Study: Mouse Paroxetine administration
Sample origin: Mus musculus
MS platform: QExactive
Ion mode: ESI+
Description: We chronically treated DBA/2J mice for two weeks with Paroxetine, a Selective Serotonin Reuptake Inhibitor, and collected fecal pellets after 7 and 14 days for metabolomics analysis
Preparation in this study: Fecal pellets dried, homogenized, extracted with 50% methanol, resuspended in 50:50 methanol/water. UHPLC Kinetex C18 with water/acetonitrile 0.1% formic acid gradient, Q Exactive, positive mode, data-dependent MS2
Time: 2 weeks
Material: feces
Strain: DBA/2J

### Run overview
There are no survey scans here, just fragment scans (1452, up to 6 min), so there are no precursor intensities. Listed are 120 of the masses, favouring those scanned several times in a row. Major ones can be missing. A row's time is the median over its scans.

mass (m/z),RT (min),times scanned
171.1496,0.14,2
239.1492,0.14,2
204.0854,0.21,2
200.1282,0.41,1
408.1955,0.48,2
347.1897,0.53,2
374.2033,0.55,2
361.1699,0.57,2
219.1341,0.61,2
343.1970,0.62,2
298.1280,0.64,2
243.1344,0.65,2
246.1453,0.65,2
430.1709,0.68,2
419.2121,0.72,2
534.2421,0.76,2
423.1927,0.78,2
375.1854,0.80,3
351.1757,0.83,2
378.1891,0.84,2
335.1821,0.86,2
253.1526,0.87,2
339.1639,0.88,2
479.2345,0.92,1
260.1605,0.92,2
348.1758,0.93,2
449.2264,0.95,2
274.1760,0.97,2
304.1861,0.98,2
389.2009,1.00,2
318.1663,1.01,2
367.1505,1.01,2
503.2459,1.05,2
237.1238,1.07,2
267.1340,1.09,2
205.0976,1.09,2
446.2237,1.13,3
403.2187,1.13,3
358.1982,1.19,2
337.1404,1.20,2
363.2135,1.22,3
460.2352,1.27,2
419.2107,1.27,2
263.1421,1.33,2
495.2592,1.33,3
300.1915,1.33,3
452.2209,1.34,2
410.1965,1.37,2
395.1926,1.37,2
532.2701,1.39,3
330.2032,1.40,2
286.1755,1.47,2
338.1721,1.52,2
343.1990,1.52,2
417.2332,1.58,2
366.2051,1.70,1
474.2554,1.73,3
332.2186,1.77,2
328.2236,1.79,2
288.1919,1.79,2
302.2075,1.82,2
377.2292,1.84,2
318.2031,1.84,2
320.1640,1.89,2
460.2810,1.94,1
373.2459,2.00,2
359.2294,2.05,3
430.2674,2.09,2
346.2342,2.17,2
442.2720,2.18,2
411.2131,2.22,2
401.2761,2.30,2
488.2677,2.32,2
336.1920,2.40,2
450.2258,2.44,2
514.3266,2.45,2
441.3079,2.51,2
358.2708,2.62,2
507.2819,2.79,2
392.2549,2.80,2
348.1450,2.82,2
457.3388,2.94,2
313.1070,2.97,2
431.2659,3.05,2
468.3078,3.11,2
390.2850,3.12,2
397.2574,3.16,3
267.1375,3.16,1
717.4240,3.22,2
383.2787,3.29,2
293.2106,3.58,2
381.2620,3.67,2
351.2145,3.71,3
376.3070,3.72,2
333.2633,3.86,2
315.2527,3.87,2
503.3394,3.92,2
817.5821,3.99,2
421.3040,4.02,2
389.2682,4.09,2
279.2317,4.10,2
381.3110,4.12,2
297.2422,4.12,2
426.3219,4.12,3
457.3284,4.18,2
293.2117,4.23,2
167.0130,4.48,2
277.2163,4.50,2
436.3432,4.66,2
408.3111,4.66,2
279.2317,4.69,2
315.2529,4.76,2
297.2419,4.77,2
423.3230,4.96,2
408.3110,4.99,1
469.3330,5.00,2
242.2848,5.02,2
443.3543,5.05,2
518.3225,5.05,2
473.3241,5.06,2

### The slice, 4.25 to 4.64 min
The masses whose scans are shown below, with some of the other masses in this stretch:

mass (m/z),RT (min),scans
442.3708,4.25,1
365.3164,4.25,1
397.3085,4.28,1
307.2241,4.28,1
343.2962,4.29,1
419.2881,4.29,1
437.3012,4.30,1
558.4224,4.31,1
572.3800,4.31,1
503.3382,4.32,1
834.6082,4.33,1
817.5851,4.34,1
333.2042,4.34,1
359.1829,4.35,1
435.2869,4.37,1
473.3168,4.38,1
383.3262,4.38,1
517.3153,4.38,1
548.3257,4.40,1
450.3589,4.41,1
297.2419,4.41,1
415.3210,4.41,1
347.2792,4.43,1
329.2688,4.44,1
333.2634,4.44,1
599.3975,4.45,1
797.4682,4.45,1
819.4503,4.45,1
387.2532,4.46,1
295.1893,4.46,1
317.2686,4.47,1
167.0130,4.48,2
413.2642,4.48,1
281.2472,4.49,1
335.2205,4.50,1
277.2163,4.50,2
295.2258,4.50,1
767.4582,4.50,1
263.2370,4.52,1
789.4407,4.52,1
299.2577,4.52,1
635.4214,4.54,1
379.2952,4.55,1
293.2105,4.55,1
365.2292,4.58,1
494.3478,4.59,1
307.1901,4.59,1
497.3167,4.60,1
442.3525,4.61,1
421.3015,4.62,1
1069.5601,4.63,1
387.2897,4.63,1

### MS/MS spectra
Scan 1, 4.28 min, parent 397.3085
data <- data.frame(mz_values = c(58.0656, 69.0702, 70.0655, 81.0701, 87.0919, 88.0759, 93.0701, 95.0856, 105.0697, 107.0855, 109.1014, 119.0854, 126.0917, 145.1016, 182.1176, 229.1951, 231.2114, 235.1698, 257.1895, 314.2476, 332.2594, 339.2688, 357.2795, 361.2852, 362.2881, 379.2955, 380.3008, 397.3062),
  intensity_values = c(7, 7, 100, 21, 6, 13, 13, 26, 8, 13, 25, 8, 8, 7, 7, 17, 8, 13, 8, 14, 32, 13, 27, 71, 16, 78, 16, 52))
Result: Ion C22H41N2O4+, likely [M+H]+ of C22H40N2O4; structure open.
Peak assignments:
  m/z 58.0656 C3H8N+
  m/z 69.0702 C5H9+
  m/z 70.0655 C4H8N+
  m/z 81.0701 C6H9+
  m/z 87.0919 C4H11N2+
  m/z 88.0759 C4H10NO+
  m/z 93.0701 C7H9+
  m/z 95.0856 C7H11+
  m/z 105.0697 C8H9+
  m/z 107.0855 C8H11+
  m/z 109.1014 C8H13+
  m/z 119.0854 C9H11+
  m/z 126.0917 C7H12NO+
  m/z 145.1016 C11H13+
  m/z 182.1176 C10H16NO2+
  m/z 231.2114 C17H27+ loss of C5H14N2O4
  m/z 235.1698 C15H23O2+ loss of C7H18N2O2
  m/z 314.2476 C21H32NO+
  m/z 332.2594 C21H34NO2+
  m/z 361.2852 C22H37N2O2+ loss of 2 H2O
  m/z 379.2955 C22H39N2O3+ loss of H2O
  m/z 397.3062 C22H41N2O4+ precursor

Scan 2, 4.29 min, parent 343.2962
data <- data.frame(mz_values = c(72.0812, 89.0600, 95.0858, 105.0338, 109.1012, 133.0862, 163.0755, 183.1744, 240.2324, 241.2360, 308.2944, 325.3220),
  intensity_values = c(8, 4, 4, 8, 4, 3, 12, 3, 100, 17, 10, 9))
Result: The ion is C19H39N2O3+. Likely class: Carboxylic acids and derivatives.
Peak assignments:
  m/z 72.0812 C4H10N+
  m/z 95.0858 C7H11+
  m/z 105.0338 C7H5O+
  m/z 109.1012 C8H13+
  m/z 163.0755 C10H11O2+
  m/z 240.2324 C15H30NO+ loss of C4H9NO2

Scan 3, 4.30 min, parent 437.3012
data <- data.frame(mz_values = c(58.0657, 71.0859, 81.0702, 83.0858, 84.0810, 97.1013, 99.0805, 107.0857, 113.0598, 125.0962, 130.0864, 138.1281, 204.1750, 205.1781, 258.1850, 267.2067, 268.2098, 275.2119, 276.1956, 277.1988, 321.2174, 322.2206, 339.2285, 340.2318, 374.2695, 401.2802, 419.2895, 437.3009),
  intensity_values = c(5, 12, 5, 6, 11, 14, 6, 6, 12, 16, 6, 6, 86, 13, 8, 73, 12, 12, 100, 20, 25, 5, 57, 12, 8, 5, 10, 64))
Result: Best ion formula, uncertain: C24H41N2O5+.
Peak assignments:
  m/z 58.0657 C3H8N+
  m/z 71.0859 C5H11+
  m/z 81.0702 C6H9+
  m/z 83.0858 C6H11+
  m/z 84.0810 C5H10N+
  m/z 97.1013 C7H13+
  m/z 99.0805 C6H11O+
  m/z 107.0857 C8H11+
  m/z 113.0598 C6H9O2+
  m/z 125.0962 C8H13O+
  m/z 130.0864 C6H12NO2+
  m/z 138.1281 C9H16N+
  m/z 204.1750 C14H22N+
  m/z 258.1850 C17H24NO+ loss of C7H17NO4
  m/z 267.2067 C15H27N2O2+ loss of C9H14O3
  m/z 275.2119 C17H27N2O+ loss of C7H14O4
  m/z 276.1956 C17H26NO2+ loss of C7H15NO3
  m/z 321.2174 C18H29N2O3+ loss of C6H12O2
  m/z 339.2285 C18H31N2O4+ loss of C6H10O
  m/z 374.2695 C23H36NO3+ loss of CH5NO2
  m/z 401.2802 C24H37N2O3+ loss of 2 H2O
  m/z 419.2895 C24H39N2O4+ loss of H2O
  m/z 437.3009 C24H41N2O5+ precursor

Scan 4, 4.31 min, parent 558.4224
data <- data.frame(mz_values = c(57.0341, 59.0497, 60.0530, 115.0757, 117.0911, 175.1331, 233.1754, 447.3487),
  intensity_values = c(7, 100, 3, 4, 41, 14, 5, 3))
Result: [M+NH4]+ of C27H56O10: PPG (9), CC(O)COC(C)COC(C)COC(C)COC(C)COC(C)COC(C)COC(C)COC(C)CO.
Ranked candidates for C27H56O10 [M+NH4]+:
  PPG (9), CC(O)COC(C)COC(C)COC(C)COC(C)COC(C)COC(C)COC(C)COC(C)CO 0.97
  other 0.03
Peak assignments:
  m/z 57.0341 C3H5O+
  m/z 59.0497 C3H7O+
  m/z 117.0911 C6H13O2+
  m/z 175.1331 C9H19O3+
  m/z 233.1754 C12H25O4+

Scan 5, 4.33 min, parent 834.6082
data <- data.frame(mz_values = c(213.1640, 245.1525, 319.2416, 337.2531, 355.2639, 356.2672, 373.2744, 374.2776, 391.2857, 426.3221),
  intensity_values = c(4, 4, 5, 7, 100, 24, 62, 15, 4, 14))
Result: The ion is C48H84NO10+.
Peak assignments:
  m/z 245.1525 C16H21O2+
  m/z 319.2416 C24H31+
  m/z 337.2531 C24H33O+
  m/z 355.2639 C24H35O2+
  m/z 373.2744 C24H37O3+
  m/z 426.3221 C24H44NO5+

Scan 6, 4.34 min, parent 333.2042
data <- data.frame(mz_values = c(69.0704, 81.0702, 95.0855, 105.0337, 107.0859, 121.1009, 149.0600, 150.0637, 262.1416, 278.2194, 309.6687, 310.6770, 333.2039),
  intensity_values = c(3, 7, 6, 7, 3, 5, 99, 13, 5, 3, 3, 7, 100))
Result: Ion C18H30NaO4+, likely [M+Na]+ of C18H30O4; structure open. A better scan would help confirm this.
Peak assignments:
  m/z 81.0702 C6H9+
  m/z 95.0855 C7H11+
  m/z 105.0337 C7H5O+
  m/z 121.1009 C9H13+
  m/z 149.0600 C9H9O2+
  m/z 333.2039 C18H30NaO4+ precursor

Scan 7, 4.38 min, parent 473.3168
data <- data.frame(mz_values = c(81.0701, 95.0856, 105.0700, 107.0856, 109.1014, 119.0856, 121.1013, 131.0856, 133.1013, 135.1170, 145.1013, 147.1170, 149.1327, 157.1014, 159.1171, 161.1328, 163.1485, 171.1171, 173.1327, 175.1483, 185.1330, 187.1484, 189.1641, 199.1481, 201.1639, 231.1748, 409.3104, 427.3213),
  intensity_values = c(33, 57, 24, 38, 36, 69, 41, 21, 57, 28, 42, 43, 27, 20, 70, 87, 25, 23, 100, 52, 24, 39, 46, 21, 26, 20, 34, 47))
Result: Small ions: 173.1327 C13H17+, 171.1171 C13H15+, 163.1485 C12H19+, 161.1328 C12H17+, 159.1171 C12H15+, 157.1014 C12H13+, 149.1327 C11H17+, 147.1170 C11H15+, 145.1013 C11H13+, 135.1170 C10H15+, 133.1013 C10H13+, 131.0856 C10H11+, 121.1013 C9H13+, 119.0856 C9H11+, 109.1014 C8H13+, 107.0856 C8H11+, 105.0700 C8H9+, 95.0856 C7H11+, 81.0701 C6H9+. Formula candidates: C31H41N2O2+, score 0.24. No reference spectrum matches.

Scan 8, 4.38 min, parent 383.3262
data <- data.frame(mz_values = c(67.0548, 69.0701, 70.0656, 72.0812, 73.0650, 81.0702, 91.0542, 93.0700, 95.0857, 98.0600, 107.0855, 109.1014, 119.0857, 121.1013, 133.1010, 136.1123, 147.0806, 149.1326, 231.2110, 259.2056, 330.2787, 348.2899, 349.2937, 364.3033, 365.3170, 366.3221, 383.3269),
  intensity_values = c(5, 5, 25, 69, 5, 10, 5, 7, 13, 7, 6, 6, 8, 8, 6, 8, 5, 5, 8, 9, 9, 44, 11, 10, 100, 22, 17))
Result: Ion C22H43N2O3+, likely [M+H]+ of C22H42N2O3; structure open.
Peak assignments:
  m/z 67.0548 C5H7+
  m/z 69.0701 C5H9+
  m/z 70.0656 C4H8N+
  m/z 72.0812 C4H10N+
  m/z 73.0650 C4H9O+
  m/z 81.0702 C6H9+
  m/z 91.0542 C7H7+
  m/z 93.0700 C7H9+
  m/z 95.0857 C7H11+
  m/z 98.0600 C5H8NO+
  m/z 107.0855 C8H11+
  m/z 109.1014 C8H13+
  m/z 119.0857 C9H11+
  m/z 121.1013 C9H13+
  m/z 133.1010 C10H13+
  m/z 136.1123 C9H14N+
  m/z 147.0806 C10H11O+
  m/z 149.1326 C11H17+
  m/z 330.2787 C22H36NO+ loss of 2 H2O + NH3
  m/z 348.2899 C22H38NO2+ loss of H2O + NH3
  m/z 365.3170 C22H41N2O2+ loss of H2O
  m/z 383.3269 C22H43N2O3+ precursor

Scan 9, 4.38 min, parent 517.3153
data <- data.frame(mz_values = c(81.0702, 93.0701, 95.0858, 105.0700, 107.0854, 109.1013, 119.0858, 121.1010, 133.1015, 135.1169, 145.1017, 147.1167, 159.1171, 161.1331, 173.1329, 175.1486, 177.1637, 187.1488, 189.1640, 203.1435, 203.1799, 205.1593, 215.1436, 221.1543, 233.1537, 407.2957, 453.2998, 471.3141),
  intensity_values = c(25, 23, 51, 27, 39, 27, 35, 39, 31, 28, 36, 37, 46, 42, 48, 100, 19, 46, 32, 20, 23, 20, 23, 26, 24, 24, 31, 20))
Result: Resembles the [M+H]+ spectrum of ilexgeninA (CC1CCC2(C(=O)O)CCC3(C)C(=CCC4C5(C)CCC(O)C(C)(C(=O)O)C5CCC43C)C2C1(C)O, m/z 503.3367); the precursor differs by +O -H2. Formula C30H44O7, [M+H]+. Suggests CH2 oxidized to a carbonyl. The scaffold is a hypothesis.
Peak assignments:
  m/z 81.0702 C6H9+
  m/z 93.0701 C7H9+
  m/z 95.0858 C7H11+
  m/z 105.0700 C8H9+
  m/z 107.0854 C8H11+
  m/z 109.1013 C8H13+
  m/z 119.0858 C9H11+
  m/z 121.1010 C9H13+
  m/z 133.1015 C10H13+
  m/z 135.1169 C10H15+
  m/z 145.1017 C11H13+
  m/z 147.1167 C11H15+
  m/z 159.1171 C12H15+
  m/z 161.1331 C12H17+
  m/z 173.1329 C13H17+
  m/z 175.1486 C13H19+
  m/z 177.1637 C13H21+
  m/z 187.1488 C14H19+
  m/z 189.1640 C14H21+
  m/z 203.1435 C14H19O+
  m/z 215.1436 C15H19O+
  m/z 221.1543 C14H21O2+
  m/z 233.1537 C15H21O2+
  m/z 407.2957 C28H39O2+ loss of C2H6O5
  m/z 453.2998 C29H41O4+ loss of CH2O2 + H2O

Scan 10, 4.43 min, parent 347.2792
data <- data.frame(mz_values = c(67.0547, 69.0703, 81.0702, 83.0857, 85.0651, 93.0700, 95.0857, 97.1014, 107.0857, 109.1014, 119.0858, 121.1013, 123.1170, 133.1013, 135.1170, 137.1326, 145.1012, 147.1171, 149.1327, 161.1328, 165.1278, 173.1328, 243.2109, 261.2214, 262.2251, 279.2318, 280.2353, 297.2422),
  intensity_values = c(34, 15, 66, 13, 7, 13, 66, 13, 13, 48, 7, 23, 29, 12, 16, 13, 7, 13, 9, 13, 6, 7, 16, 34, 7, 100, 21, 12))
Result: Ion C19H39O5+, likely [M+H]+ of C19H38O5; structure open. Likely class: Fatty Acyls.
Ranked candidates for C19H38O5 [M+H]+:
  methyl 9,10,18-trihydroxyoctadecanoate, COC(=O)CCCCCCCC(O)C(O)CCCCCCCCO 0.04
  9,18-dihydroxy-10-methoxyoctadecanoic acid, COC(CCCCCCCCO)C(O)CCCCCCCC(=O)O 0.04
  10,18-dihydroxy-9-methoxyoctadecanoic acid, COC(CCCCCCCC(=O)O)C(O)CCCCCCCCO 0.04
  other 0.88
Peak assignments:
  m/z 67.0547 C5H7+
  m/z 69.0703 C5H9+
  m/z 81.0702 C6H9+
  m/z 83.0857 C6H11+
  m/z 85.0651 C5H9O+
  m/z 93.0700 C7H9+
  m/z 95.0857 C7H11+
  m/z 97.1014 C7H13+
  m/z 107.0857 C8H11+
  m/z 109.1014 C8H13+
  m/z 119.0858 C9H11+
  m/z 121.1013 C9H13+
  m/z 123.1170 C9H15+
  m/z 133.1013 C10H13+
  m/z 135.1170 C10H15+
  m/z 137.1326 C10H17+
  m/z 145.1012 C11H13+
  m/z 147.1171 C11H15+
  m/z 149.1327 C11H17+
  m/z 161.1328 C12H17+
  m/z 165.1278 C11H17O+
  m/z 173.1328 C13H17+
  m/z 243.2109 C18H27+
  m/z 261.2214 C18H29O+
  m/z 279.2318 C18H31O2+
  m/z 297.2422 C18H33O3+

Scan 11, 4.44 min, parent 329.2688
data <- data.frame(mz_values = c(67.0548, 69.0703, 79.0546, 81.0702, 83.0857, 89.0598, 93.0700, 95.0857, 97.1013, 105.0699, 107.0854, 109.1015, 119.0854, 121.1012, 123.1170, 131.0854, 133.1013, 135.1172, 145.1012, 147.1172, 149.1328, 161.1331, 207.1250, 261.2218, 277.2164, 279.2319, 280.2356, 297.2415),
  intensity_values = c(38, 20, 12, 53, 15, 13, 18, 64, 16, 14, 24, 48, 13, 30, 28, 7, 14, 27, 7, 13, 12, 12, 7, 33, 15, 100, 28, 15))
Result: Elutes with scan 10, and the two masses fit one molecule, C19H38O5, as [M+H]+ there and [M+H-H2O]+ here. That would make the ion C19H37O4+.
Peak assignments:
  m/z 67.0548 C5H7+
  m/z 69.0703 C5H9+
  m/z 79.0546 C6H7+
  m/z 81.0702 C6H9+
  m/z 83.0857 C6H11+
  m/z 93.0700 C7H9+
  m/z 95.0857 C7H11+
  m/z 97.1013 C7H13+
  m/z 105.0699 C8H9+
  m/z 107.0854 C8H11+
  m/z 109.1015 C8H13+
  m/z 119.0854 C9H11+
  m/z 121.1012 C9H13+
  m/z 123.1170 C9H15+
  m/z 133.1013 C10H13+
  m/z 135.1172 C10H15+
  m/z 147.1172 C11H15+
  m/z 149.1328 C11H17+
  m/z 161.1331 C12H17+
  m/z 279.2319 C18H31O2+
  m/z 297.2415 C18H33O3+ loss of CH4O

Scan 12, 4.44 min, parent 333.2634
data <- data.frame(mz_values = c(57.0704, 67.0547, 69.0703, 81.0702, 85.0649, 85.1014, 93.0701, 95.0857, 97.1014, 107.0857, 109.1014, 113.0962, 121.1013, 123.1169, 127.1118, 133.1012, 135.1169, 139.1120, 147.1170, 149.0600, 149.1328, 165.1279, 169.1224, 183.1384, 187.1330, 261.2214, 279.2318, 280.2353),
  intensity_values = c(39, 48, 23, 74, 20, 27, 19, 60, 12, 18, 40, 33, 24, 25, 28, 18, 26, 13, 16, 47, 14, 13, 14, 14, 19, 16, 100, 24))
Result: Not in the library, but it fragments like FA 18:1;O2 offset by +18.0106 = +H2O. That gives C18H37O5+. Probably water added: a hydrated form, or a less dehydrated ion of the same compound; the site is not known. Treat the relationship as a lead only.
Peak assignments:
  m/z 57.0704 C4H9+
  m/z 67.0547 C5H7+
  m/z 69.0703 C5H9+
  m/z 81.0702 C6H9+
  m/z 85.0649 C5H9O+
  m/z 85.1014 C6H13+
  m/z 93.0701 C7H9+
  m/z 95.0857 C7H11+
  m/z 97.1014 C7H13+
  m/z 107.0857 C8H11+
  m/z 109.1014 C8H13+
  m/z 113.0962 C7H13O+
  m/z 121.1013 C9H13+
  m/z 123.1169 C9H15+
  m/z 127.1118 C8H15O+
  m/z 133.1012 C10H13+
  m/z 135.1169 C10H15+
  m/z 139.1120 C9H15O+
  m/z 147.1170 C11H15+
  m/z 149.1328 C11H17+
  m/z 165.1279 C11H17O+
  m/z 169.1224 C10H17O2+
  m/z 183.1384 C11H19O2+
  m/z 187.1330 C10H19O3+ loss of C8H18O2
  m/z 261.2214 C18H29O+
  m/z 279.2318 C18H31O2+ loss of 3 H2O

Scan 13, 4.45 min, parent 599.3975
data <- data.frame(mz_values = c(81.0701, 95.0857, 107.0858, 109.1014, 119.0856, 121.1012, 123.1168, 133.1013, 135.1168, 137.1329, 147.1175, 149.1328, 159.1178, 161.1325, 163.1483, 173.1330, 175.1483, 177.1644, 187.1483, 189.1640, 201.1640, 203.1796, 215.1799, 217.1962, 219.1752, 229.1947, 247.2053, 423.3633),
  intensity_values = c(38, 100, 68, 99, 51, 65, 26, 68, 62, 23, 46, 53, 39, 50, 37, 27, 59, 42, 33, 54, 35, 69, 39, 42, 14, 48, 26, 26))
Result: Tentatively soyasapogenol B 3-O-beta-glucuronide, CC1(C)CC(O)C2(C)CCC3(C)C(=CCC4C5(C)CCC(OC6OC(C(=O)O)C(O)C(O)C6O)C(C)(CO)C5CCC43C)C2C1 or a related isomer (C36H58O9, [M+H-2H2O]+).
Ranked candidates for C36H58O9 [M+H-2H2O]+:
  soyasapogenol B 3-O-beta-glucuronide, CC1(C)CC(O)C2(C)CCC3(C)C(=CCC4C5(C)CCC(OC6OC(C(=O)O)C(O)C(O)C6O)C(C)(CO)C5CCC43C)C2C1 0.24
  other 0.76
Peak assignments:
  m/z 81.0701 C6H9+
  m/z 95.0857 C7H11+
  m/z 107.0858 C8H11+
  m/z 109.1014 C8H13+
  m/z 119.0856 C9H11+
  m/z 121.1012 C9H13+
  m/z 123.1168 C9H15+
  m/z 133.1013 C10H13+
  m/z 135.1168 C10H15+
  m/z 137.1329 C10H17+
  m/z 147.1175 C11H15+
  m/z 149.1328 C11H17+
  m/z 159.1178 C12H15+
  m/z 161.1325 C12H17+
  m/z 163.1483 C12H19+
  m/z 173.1330 C13H17+
  m/z 175.1483 C13H19+
  m/z 177.1644 C13H21+
  m/z 187.1483 C14H19+
  m/z 189.1640 C14H21+
  m/z 201.1640 C15H21+
  m/z 203.1796 C15H23+
  m/z 215.1799 C16H23+
  m/z 217.1962 C16H25+
  m/z 219.1752 C15H23O+
  m/z 229.1947 C17H25+
  m/z 247.2053 C17H27O+
  m/z 423.3633 C30H47O+ loss of C6H8O6

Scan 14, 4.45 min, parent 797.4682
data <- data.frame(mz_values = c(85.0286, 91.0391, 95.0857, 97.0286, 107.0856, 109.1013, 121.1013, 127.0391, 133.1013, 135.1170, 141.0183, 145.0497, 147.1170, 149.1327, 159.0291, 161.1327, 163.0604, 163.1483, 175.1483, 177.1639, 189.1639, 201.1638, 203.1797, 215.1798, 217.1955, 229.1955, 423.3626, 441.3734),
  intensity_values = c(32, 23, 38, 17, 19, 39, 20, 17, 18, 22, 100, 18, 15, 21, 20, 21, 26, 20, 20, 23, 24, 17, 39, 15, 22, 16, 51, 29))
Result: Tentatively Soyasaponin III, CC1(C)CC(O)C2(C)CCC3(C)C(=CCC4C5(C)CCC(OC6OC(C(=O)O)C(O)C(O)C6OC6OC(CO)C(O)C(O)C6O)C(C)(CO)C5CCC43C)C2C1 or a related isomer (C42H68O14, [M+H]+).
Ranked candidates for C42H68O14 [M+H]+:
  Soyasaponin III, CC1(C)CC(O)C2(C)CCC3(C)C(=CCC4C5(C)CCC(OC6OC(C(=O)O)C(O)C(O)C6OC6OC(CO)C(O)C(O)C6O)C(C)(CO)C5CCC43C)C2C1 0.29
  other 0.71
Peak assignments:
  m/z 85.0286 C4H5O2+
  m/z 91.0391 C3H7O3+
  m/z 95.0857 C7H11+
  m/z 97.0286 C5H5O2+
  m/z 107.0856 C8H11+
  m/z 109.1013 C8H13+
  m/z 121.1013 C9H13+
  m/z 127.0391 C6H7O3+
  m/z 133.1013 C10H13+
  m/z 135.1170 C10H15+
  m/z 141.0183 C6H5O4+
  m/z 145.0497 C6H9O4+
  m/z 147.1170 C11H15+
  m/z 149.1327 C11H17+
  m/z 159.0291 C6H7O5+
  m/z 161.1327 C12H17+
  m/z 163.0604 C6H11O5+
  m/z 163.1483 C12H19+
  m/z 175.1483 C13H19+
  m/z 177.1639 C13H21+
  m/z 189.1639 C14H21+
  m/z 201.1638 C15H21+
  m/z 203.1797 C15H23+
  m/z 215.1798 C16H23+
  m/z 217.1955 C16H25+
  m/z 229.1955 C17H25+
  m/z 423.3626 C30H47O+
  m/z 441.3734 C30H49O2+

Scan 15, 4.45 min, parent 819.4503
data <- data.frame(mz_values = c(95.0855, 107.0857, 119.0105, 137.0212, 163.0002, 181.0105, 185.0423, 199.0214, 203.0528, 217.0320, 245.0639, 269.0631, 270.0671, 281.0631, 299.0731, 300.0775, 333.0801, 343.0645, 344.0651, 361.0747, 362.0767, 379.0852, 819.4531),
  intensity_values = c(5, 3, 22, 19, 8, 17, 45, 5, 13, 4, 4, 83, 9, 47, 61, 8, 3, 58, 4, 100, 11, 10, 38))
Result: Elutes with scan 14, and together they fit one molecule, C42H68O14, as [M+H]+ there and [M+Na]+ here. The ion is then C42H68NaO14+.
Ranked candidates for C42H68O14 [M+Na]+:
  Soyasaponin III, CC1(C)CC(O)C2(C)CCC3(C)C(=CCC4C5(C)CCC(OC6OC(C(=O)O)C(O)C(O)C6OC6OC(CO)C(O)C(O)C6O)C(C)(CO)C5CCC43C)C2C1 0.47
  CC1(C)CCC2(CO)C(O)CC3(C)C(=CCC4C5(C)CCC(OC6OC(C(=O)O)C(O)C(O)C6OC6OC(CO)C(O)C(O)C6O)C(C)(C)C5CCC43C)C2C1 0.05
  CC1(C)CCC2(C(=O)O)CCC3(C)C(CCC4C5(C)CCCC(C)(OC6OC(C(=O)O)C(O)C(O)C6OC6OC(CO)C(O)C(O)C6O)C5CCC43C)C2(C)C1 0.04
  other 0.44
Peak assignments:
  m/z 95.0855 C7H11+
  m/z 119.0105 C5H4NaO2+
  m/z 137.0212 C5H6NaO3+
  m/z 163.0002 C6H4NaO4+
  m/z 181.0105 C6H6NaO5+
  m/z 185.0423 C6H10NaO5+
  m/z 199.0214 C6H8NaO6+
  m/z 203.0528 C6H12NaO6+
  m/z 217.0320 C6H10NaO7+
  m/z 245.0639 C8H14NaO7+
  m/z 269.0631 C10H14NaO7+
  m/z 281.0631 C11H14NaO7+
  m/z 299.0731 C11H16NaO8+
  m/z 361.0747 C12H18NaO11+
  m/z 379.0852 C12H20NaO12+
  m/z 819.4531 C42H68NaO14+ precursor

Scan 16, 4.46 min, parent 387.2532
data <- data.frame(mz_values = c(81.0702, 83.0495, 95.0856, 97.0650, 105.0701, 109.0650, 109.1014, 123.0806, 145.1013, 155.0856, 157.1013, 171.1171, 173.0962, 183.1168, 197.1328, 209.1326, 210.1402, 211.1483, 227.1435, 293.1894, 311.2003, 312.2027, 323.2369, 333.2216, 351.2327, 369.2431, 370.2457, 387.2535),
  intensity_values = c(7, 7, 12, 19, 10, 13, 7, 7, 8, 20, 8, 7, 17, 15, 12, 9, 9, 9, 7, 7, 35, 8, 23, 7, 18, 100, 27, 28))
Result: The ion is C24H35O4+. Likely class: Steroids and steroid derivatives.
Peak assignments:
  m/z 81.0702 C6H9+
  m/z 83.0495 C5H7O+
  m/z 95.0856 C7H11+
  m/z 97.0650 C6H9O+
  m/z 105.0701 C8H9+
  m/z 109.0650 C7H9O+
  m/z 109.1014 C8H13+
  m/z 123.0806 C8H11O+
  m/z 145.1013 C11H13+
  m/z 155.0856 C12H11+
  m/z 157.1013 C12H13+
  m/z 171.1171 C13H15+
  m/z 173.0962 C12H13O+
  m/z 183.1168 C14H15+
  m/z 197.1328 C15H17+ loss of C9H18O4
  m/z 209.1326 C16H17+ loss of C8H18O4
  m/z 211.1483 C16H19+ loss of C8H16O4
  m/z 227.1435 C16H19O+ loss of C8H16O3
  m/z 293.1894 C21H25O+
  m/z 311.2003 C21H27O2+ loss of C3H8O2
  m/z 323.2369 C23H31O+ loss of CH2O2 + H2O
  m/z 333.2216 C24H29O+ loss of 3 H2O
  m/z 351.2327 C24H31O2+ loss of 2 H2O
  m/z 369.2431 C24H33O3+ loss of H2O
  m/z 387.2535 C24H35O4+ precursor

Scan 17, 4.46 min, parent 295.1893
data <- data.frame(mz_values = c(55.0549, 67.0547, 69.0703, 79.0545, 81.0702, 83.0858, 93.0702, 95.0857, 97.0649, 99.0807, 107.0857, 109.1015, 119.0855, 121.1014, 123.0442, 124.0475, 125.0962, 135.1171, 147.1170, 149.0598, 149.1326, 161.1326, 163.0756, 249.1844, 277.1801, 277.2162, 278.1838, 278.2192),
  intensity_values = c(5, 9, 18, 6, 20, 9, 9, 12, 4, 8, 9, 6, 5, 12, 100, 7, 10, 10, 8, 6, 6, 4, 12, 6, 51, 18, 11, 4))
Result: Ion C17H27O4+, likely [M+H]+ of C17H26O4; structure open.
Ranked candidates for C17H26O4 [M+H]+:
  O=C(O)CCCCCCCCCCc1cc(O)cc(O)c1 (in silico) 0.17
  11-(3,4-dihydroxyphenyl)undecanoic acid, O=C(O)CCCCCCCCCCc1ccc(O)c(O)c1 0.08
  other 0.75
Peak assignments:
  m/z 55.0549 C4H7+
  m/z 67.0547 C5H7+
  m/z 69.0703 C5H9+
  m/z 79.0545 C6H7+
  m/z 81.0702 C6H9+
  m/z 83.0858 C6H11+
  m/z 93.0702 C7H9+
  m/z 95.0857 C7H11+
  m/z 97.0649 C6H9O+ loss of C11H18O3
  m/z 99.0807 C6H11O+ loss of C11H16O3
  m/z 107.0857 C8H11+ loss of C9H16O4
  m/z 109.1015 C8H13+ loss of C9H14O4
  m/z 119.0855 C9H11+ loss of C8H16O4
  m/z 121.1014 C9H13+ loss of C8H14O4
  m/z 123.0442 C7H7O2+ loss of C10H20O2
  m/z 125.0962 C8H13O+ loss of C9H14O3
  m/z 135.1171 C10H15+ loss of C7H12O4
  m/z 147.1170 C11H15+ loss of C6H12O4
  m/z 149.0598 C9H9O2+ loss of C8H18O2
  m/z 149.1326 C11H17+ loss of C6H10O4
  m/z 161.1326 C12H17+ loss of C5H10O4
  m/z 163.0756 C10H11O2+ loss of C7H16O2
  m/z 249.1844 C16H25O2+ loss of CH2O2
  m/z 277.1801 C17H25O3+ loss of H2O

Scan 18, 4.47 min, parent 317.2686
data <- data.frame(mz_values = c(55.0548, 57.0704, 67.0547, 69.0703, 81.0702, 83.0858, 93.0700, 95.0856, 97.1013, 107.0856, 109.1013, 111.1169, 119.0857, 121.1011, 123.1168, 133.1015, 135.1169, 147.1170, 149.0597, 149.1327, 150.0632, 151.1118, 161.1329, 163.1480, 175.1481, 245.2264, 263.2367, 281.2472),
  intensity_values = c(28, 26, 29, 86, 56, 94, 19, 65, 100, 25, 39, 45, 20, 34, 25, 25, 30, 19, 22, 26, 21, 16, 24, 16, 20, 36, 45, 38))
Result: Likely 9,10-Dihydroxystearic acid, CCCCCCCCC(O)C(O)CCCCCCCC(=O)O or a close isomer (C18H36O4, [M+H]+). Likely class: Fatty Acyls.
Peak assignments:
  m/z 55.0548 C4H7+
  m/z 57.0704 C4H9+
  m/z 67.0547 C5H7+
  m/z 69.0703 C5H9+
  m/z 81.0702 C6H9+
  m/z 83.0858 C6H11+
  m/z 93.0700 C7H9+
  m/z 95.0856 C7H11+
  m/z 97.1013 C7H13+
  m/z 107.0856 C8H11+
  m/z 109.1013 C8H13+
  m/z 111.1169 C8H15+
  m/z 119.0857 C9H11+
  m/z 121.1011 C9H13+
  m/z 123.1168 C9H15+
  m/z 133.1015 C10H13+
  m/z 135.1169 C10H15+
  m/z 147.1170 C11H15+
  m/z 149.1327 C11H17+
  m/z 151.1118 C10H15O+
  m/z 161.1329 C12H17+
  m/z 163.1480 C12H19+
  m/z 245.2264 C18H29+
  m/z 263.2367 C18H31O+ loss of 3 H2O
  m/z 281.2472 C18H33O2+ loss of 2 H2O

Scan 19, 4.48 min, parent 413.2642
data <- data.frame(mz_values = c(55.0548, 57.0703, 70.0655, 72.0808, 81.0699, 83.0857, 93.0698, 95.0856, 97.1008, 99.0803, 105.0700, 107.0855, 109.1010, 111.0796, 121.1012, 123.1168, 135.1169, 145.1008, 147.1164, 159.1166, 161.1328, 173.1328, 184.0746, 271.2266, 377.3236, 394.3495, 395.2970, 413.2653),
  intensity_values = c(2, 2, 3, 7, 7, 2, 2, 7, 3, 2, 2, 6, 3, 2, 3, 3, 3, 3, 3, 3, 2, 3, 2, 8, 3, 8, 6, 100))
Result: Small ions: 173.1328 C13H17+, 161.1328 C12H17+, 159.1166 C12H15+, 147.1164 C11H15+, 145.1008 C11H13+, 135.1169 C10H15+, 123.1168 C9H15+, 121.1012 C9H13+, 109.1010 C8H13+, 107.0855 C8H11+, 105.0700 C8H9+, 97.1008 C7H13+, 95.0856 C7H11+, 93.0698 C7H9+, 83.0857 C6H11+, 81.0699 C6H9+, 72.0808 C4H10N+, 70.0655 C4H8N+, 57.0703 C4H9+, 55.0548 C4H7+. No formula scored well. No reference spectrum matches.

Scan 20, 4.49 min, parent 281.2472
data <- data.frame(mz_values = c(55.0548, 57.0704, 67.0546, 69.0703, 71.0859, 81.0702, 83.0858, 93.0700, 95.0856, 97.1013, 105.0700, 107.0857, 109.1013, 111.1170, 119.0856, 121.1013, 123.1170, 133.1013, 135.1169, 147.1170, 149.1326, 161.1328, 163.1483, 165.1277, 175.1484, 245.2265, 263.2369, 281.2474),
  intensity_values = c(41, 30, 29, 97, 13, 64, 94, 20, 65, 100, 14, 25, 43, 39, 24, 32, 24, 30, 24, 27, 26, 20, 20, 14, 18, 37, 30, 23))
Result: Comes out with scan 18, and the two masses fit one molecule, C18H36O4, as [M+H]+ there and [M+H-2H2O]+ here. That would make the ion C18H33O2+.
Peak assignments:
  m/z 55.0548 C4H7+
  m/z 57.0704 C4H9+
  m/z 67.0546 C5H7+
  m/z 69.0703 C5H9+
  m/z 71.0859 C5H11+
  m/z 81.0702 C6H9+
  m/z 83.0858 C6H11+ loss of C12H22O2
  m/z 93.0700 C7H9+ loss of C11H24O2
  m/z 95.0856 C7H11+ loss of C11H22O2
  m/z 97.1013 C7H13+ loss of C11H20O2
  m/z 105.0700 C8H9+
  m/z 107.0857 C8H11+ loss of C10H22O2
  m/z 109.1013 C8H13+ loss of C10H20O2
  m/z 111.1170 C8H15+ loss of C10H18O2
  m/z 119.0856 C9H11+
  m/z 121.1013 C9H13+ loss of C9H20O2
  m/z 123.1170 C9H15+ loss of C9H18O2
  m/z 133.1013 C10H13+
  m/z 135.1169 C10H15+ loss of C8H18O2
  m/z 147.1170 C11H15+
  m/z 149.1326 C11H17+ loss of C7H16O2
  m/z 163.1483 C12H19+ loss of C6H14O2
  m/z 165.1277 C11H17O+ loss of C7H16O
  m/z 245.2265 C18H29+ loss of 2 H2O
  m/z 263.2369 C18H31O+ loss of H2O
  m/z 281.2474 C18H33O2+ precursor

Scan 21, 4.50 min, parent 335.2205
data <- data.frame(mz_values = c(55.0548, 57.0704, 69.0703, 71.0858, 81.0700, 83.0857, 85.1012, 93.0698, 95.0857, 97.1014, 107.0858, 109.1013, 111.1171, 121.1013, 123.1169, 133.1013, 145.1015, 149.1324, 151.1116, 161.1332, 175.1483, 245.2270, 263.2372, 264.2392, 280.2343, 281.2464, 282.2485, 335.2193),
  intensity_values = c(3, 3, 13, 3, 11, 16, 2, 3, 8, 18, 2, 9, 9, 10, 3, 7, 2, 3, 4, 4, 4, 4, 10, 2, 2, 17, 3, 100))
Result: Ion C18H32NaO4+, likely [M+Na]+ of C18H32O4; structure open.
Peak assignments:
  m/z 55.0548 C4H7+
  m/z 57.0704 C4H9+
  m/z 69.0703 C5H9+
  m/z 71.0858 C5H11+
  m/z 81.0700 C6H9+
  m/z 83.0857 C6H11+
  m/z 85.1012 C6H13+
  m/z 93.0698 C7H9+
  m/z 95.0857 C7H11+
  m/z 97.1014 C7H13+
  m/z 107.0858 C8H11+
  m/z 109.1013 C8H13+
  m/z 111.1171 C8H15+
  m/z 121.1013 C9H13+
  m/z 123.1169 C9H15+
  m/z 133.1013 C10H13+
  m/z 145.1015 C11H13+
  m/z 149.1324 C11H17+ loss of C7H15NaO4
  m/z 151.1116 C10H15O+ loss of C8H17NaO3
  m/z 161.1332 C12H17+
  m/z 175.1483 C13H19+
  m/z 335.2193 C18H32NaO4+ precursor

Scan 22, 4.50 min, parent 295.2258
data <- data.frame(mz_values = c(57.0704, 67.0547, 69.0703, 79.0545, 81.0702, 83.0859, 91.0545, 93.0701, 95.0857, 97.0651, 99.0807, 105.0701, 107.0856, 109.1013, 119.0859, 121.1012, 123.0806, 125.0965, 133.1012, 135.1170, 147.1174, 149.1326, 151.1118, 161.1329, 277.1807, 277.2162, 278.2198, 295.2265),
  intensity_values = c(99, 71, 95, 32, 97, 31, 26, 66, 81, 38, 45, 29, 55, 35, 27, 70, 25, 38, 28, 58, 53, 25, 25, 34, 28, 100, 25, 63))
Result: The ion is C18H31O3+.
Peak assignments:
  m/z 57.0704 C4H9+
  m/z 67.0547 C5H7+
  m/z 69.0703 C5H9+
  m/z 79.0545 C6H7+
  m/z 81.0702 C6H9+
  m/z 83.0859 C6H11+
  m/z 91.0545 C7H7+
  m/z 93.0701 C7H9+
  m/z 95.0857 C7H11+
  m/z 97.0651 C6H9O+ loss of C12H22O2
  m/z 99.0807 C6H11O+ loss of C12H20O2
  m/z 105.0701 C8H9+ loss of C10H22O3
  m/z 107.0856 C8H11+ loss of C10H20O3
  m/z 109.1013 C8H13+ loss of C10H18O3
  m/z 119.0859 C9H11+ loss of C9H20O3
  m/z 121.1012 C9H13+ loss of C9H18O3
  m/z 123.0806 C8H11O+ loss of C10H20O2
  m/z 125.0965 C8H13O+ loss of C10H18O2
  m/z 133.1012 C10H13+ loss of C8H18O3
  m/z 135.1170 C10H15+ loss of C8H16O3
  m/z 147.1174 C11H15+ loss of C7H16O3
  m/z 149.1326 C11H17+ loss of C7H14O3
  m/z 151.1118 C10H15O+ loss of C8H16O2
  m/z 161.1329 C12H17+ loss of C6H14O3
  m/z 277.2162 C18H29O2+ loss of H2O
  m/z 295.2265 C18H31O3+ precursor

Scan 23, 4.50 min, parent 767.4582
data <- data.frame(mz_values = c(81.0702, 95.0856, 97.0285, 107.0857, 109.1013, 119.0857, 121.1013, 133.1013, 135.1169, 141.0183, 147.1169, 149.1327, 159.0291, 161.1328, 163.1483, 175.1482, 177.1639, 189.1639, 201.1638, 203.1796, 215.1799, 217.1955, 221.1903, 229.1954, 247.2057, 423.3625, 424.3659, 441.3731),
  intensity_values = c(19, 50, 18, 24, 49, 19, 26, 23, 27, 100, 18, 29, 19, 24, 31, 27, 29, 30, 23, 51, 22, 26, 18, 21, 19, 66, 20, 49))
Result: Likely Soyasaponin IV, CC1(C)CC(O)C2(C)CCC3(C)C(=CCC4C5(C)CCC(OC6OC(C(=O)O)C(O)C(O)C6OC6OCC(O)C(O)C6O)C(C)(CO)C5CCC43C)C2C1 or a close isomer (C41H66O13, [M+H]+). Likely class: Prenol lipids.
Ranked candidates for C41H66O13 [M+H]+:
  Soyasaponin IV, CC1(C)CC(O)C2(C)CCC3(C)C(=CCC4C5(C)CCC(OC6OC(C(=O)O)C(O)C(O)C6OC6OCC(O)C(O)C6O)C(C)(CO)C5CCC43C)C2C1 0.18
  other 0.82
Peak assignments:
  m/z 81.0702 C6H9+
  m/z 95.0856 C7H11+
  m/z 97.0285 C5H5O2+
  m/z 107.0857 C8H11+
  m/z 109.1013 C8H13+
  m/z 119.0857 C9H11+
  m/z 121.1013 C9H13+
  m/z 133.1013 C10H13+
  m/z 135.1169 C10H15+
  m/z 141.0183 C6H5O4+
  m/z 147.1169 C11H15+
  m/z 149.1327 C11H17+
  m/z 159.0291 C6H7O5+
  m/z 161.1328 C12H17+
  m/z 163.1483 C12H19+
  m/z 175.1482 C13H19+
  m/z 177.1639 C13H21+
  m/z 189.1639 C14H21+
  m/z 201.1638 C15H21+
  m/z 203.1796 C15H23+
  m/z 215.1799 C16H23+
  m/z 217.1955 C16H25+
  m/z 221.1903 C15H25O+
  m/z 229.1954 C17H25+
  m/z 247.2057 C17H27O+
  m/z 423.3625 C30H47O+
  m/z 441.3731 C30H49O2+

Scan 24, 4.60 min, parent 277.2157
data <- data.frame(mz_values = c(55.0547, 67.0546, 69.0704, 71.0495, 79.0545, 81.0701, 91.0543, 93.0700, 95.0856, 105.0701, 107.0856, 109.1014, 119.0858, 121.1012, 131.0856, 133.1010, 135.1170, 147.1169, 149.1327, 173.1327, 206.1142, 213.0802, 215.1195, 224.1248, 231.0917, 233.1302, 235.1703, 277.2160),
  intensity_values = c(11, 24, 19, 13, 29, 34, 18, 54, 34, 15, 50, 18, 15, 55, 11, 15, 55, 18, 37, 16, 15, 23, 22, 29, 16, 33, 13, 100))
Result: The ion is C18H29O2+. Likely class: Fatty Acyls.
Peak assignments:
  m/z 55.0547 C4H7+
  m/z 67.0546 C5H7+
  m/z 69.0704 C5H9+
  m/z 71.0495 C4H7O+
  m/z 79.0545 C6H7+ loss of C12H22O2
  m/z 81.0701 C6H9+ loss of C12H20O2
  m/z 91.0543 C7H7+ loss of C11H22O2
  m/z 93.0700 C7H9+ loss of C11H20O2
  m/z 95.0856 C7H11+ loss of C11H18O2
  m/z 105.0701 C8H9+ loss of C10H20O2
  m/z 107.0856 C8H11+ loss of C10H18O2
  m/z 109.1014 C8H13+ loss of C10H16O2
  m/z 119.0858 C9H11+ loss of C9H18O2
  m/z 121.1012 C9H13+ loss of C9H16O2
  m/z 131.0856 C10H11+ loss of C8H18O2
  m/z 133.1010 C10H13+ loss of C8H16O2
  m/z 135.1170 C10H15+ loss of C8H14O2
  m/z 147.1169 C11H15+ loss of C7H14O2
  m/z 149.1327 C11H17+ loss of C7H12O2
  m/z 173.1327 C13H17+ loss of C5H12O2
  m/z 235.1703 C15H23O2+ loss of C3H6
  m/z 277.2160 C18H29O2+ precursor

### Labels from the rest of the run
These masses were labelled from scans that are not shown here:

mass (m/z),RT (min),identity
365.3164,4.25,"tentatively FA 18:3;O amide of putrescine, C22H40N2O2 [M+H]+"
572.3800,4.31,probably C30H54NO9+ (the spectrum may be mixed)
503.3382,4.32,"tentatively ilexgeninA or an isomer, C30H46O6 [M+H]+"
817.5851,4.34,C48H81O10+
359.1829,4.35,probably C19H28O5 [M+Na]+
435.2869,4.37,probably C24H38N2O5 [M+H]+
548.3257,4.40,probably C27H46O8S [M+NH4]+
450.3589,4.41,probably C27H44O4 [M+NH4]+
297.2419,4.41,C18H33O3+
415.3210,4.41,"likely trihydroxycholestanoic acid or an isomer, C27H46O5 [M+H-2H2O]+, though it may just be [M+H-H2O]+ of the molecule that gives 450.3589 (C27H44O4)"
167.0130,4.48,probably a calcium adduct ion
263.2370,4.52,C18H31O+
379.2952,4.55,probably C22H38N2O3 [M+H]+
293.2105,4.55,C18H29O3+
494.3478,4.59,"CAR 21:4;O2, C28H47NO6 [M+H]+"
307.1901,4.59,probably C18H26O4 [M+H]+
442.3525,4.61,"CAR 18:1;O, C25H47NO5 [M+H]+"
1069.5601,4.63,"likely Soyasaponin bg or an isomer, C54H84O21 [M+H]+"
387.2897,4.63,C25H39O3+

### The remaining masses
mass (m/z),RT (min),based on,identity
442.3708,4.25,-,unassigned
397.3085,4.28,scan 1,probably C22H40N2O4 [M+H]+
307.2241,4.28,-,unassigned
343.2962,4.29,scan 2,C19H39N2O3+
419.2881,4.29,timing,probably [M+Na]+ of the molecule that gives 397.3085 (C22H40N2O4)
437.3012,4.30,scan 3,tentatively C24H41N2O5+
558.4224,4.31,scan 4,"PPG (9), C27H56O10 [M+NH4]+, usually a lab contaminant"
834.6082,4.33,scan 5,C48H84NO10+
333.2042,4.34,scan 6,probably C18H30O4 [M+Na]+
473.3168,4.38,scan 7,unassigned
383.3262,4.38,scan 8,probably C22H42N2O3 [M+H]+
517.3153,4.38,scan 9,probably C30H44O7 [M+H]+
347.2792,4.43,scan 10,probably C19H38O5 [M+H]+
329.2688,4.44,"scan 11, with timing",probably [M+H-H2O]+ of the molecule that gives 347.2792 (C19H38O5)
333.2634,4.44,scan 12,C18H37O5+
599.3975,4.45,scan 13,"tentatively soyasapogenol B 3-O-beta-glucuronide or an isomer, C36H58O9 [M+H-2H2O]+"
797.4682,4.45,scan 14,"tentatively Soyasaponin III or an isomer, C42H68O14 [M+H]+"
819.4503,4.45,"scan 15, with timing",probably [M+Na]+ of the molecule that gives 797.4682 (tentatively Soyasaponin III or an isomer)
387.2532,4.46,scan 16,C24H35O4+
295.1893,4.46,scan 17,probably C17H26O4 [M+H]+
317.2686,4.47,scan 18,"likely 9,10-Dihydroxystearic acid or an isomer, C18H36O4 [M+H]+"
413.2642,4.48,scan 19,unassigned
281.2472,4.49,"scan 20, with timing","probably [M+H-2H2O]+ of the molecule that gives 317.2686 (likely 9,10-Dihydroxystearic acid or an isomer)"
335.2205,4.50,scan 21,probably C18H32O4 [M+Na]+
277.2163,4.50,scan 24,C18H29O2+
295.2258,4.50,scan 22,C18H31O3+
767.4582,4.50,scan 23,"likely Soyasaponin IV or an isomer, C41H66O13 [M+H]+"
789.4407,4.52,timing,probably [M+Na]+ of the molecule that gives 767.4582 (likely Soyasaponin IV or an isomer)
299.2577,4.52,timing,"probably [M+H-H2O]+ of the molecule that gives 317.2686 (likely 9,10-Dihydroxystearic acid or an isomer)"
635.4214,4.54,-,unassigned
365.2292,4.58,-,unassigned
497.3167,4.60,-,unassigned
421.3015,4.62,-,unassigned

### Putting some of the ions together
- At 4.28 min, 2 masses probably come from one molecule, C22H40N2O4: 397.3085 [M+H]+ and 419.2881 [M+Na]+.
- At 4.43 min, 2 masses probably come from one molecule, C19H38O5: 347.2792 [M+H]+ and 329.2688 [M+H-H2O]+.
- At 4.45 min, 2 masses probably come from one molecule, tentatively Soyasaponin III or an isomer (C42H68O14): 797.4682 [M+H]+ and 819.4503 [M+Na]+.
- At 4.47 min, 3 masses probably come from one molecule, likely 9,10-Dihydroxystearic acid or an isomer (C18H36O4): 317.2686 [M+H]+, 299.2577 [M+H-H2O]+ and 281.2472 [M+H-2H2O]+.
- At 4.50 min, 2 masses probably come from one molecule, likely Soyasaponin IV or an isomer (C41H66O13): 767.4582 [M+H]+ and 789.4407 [M+Na]+.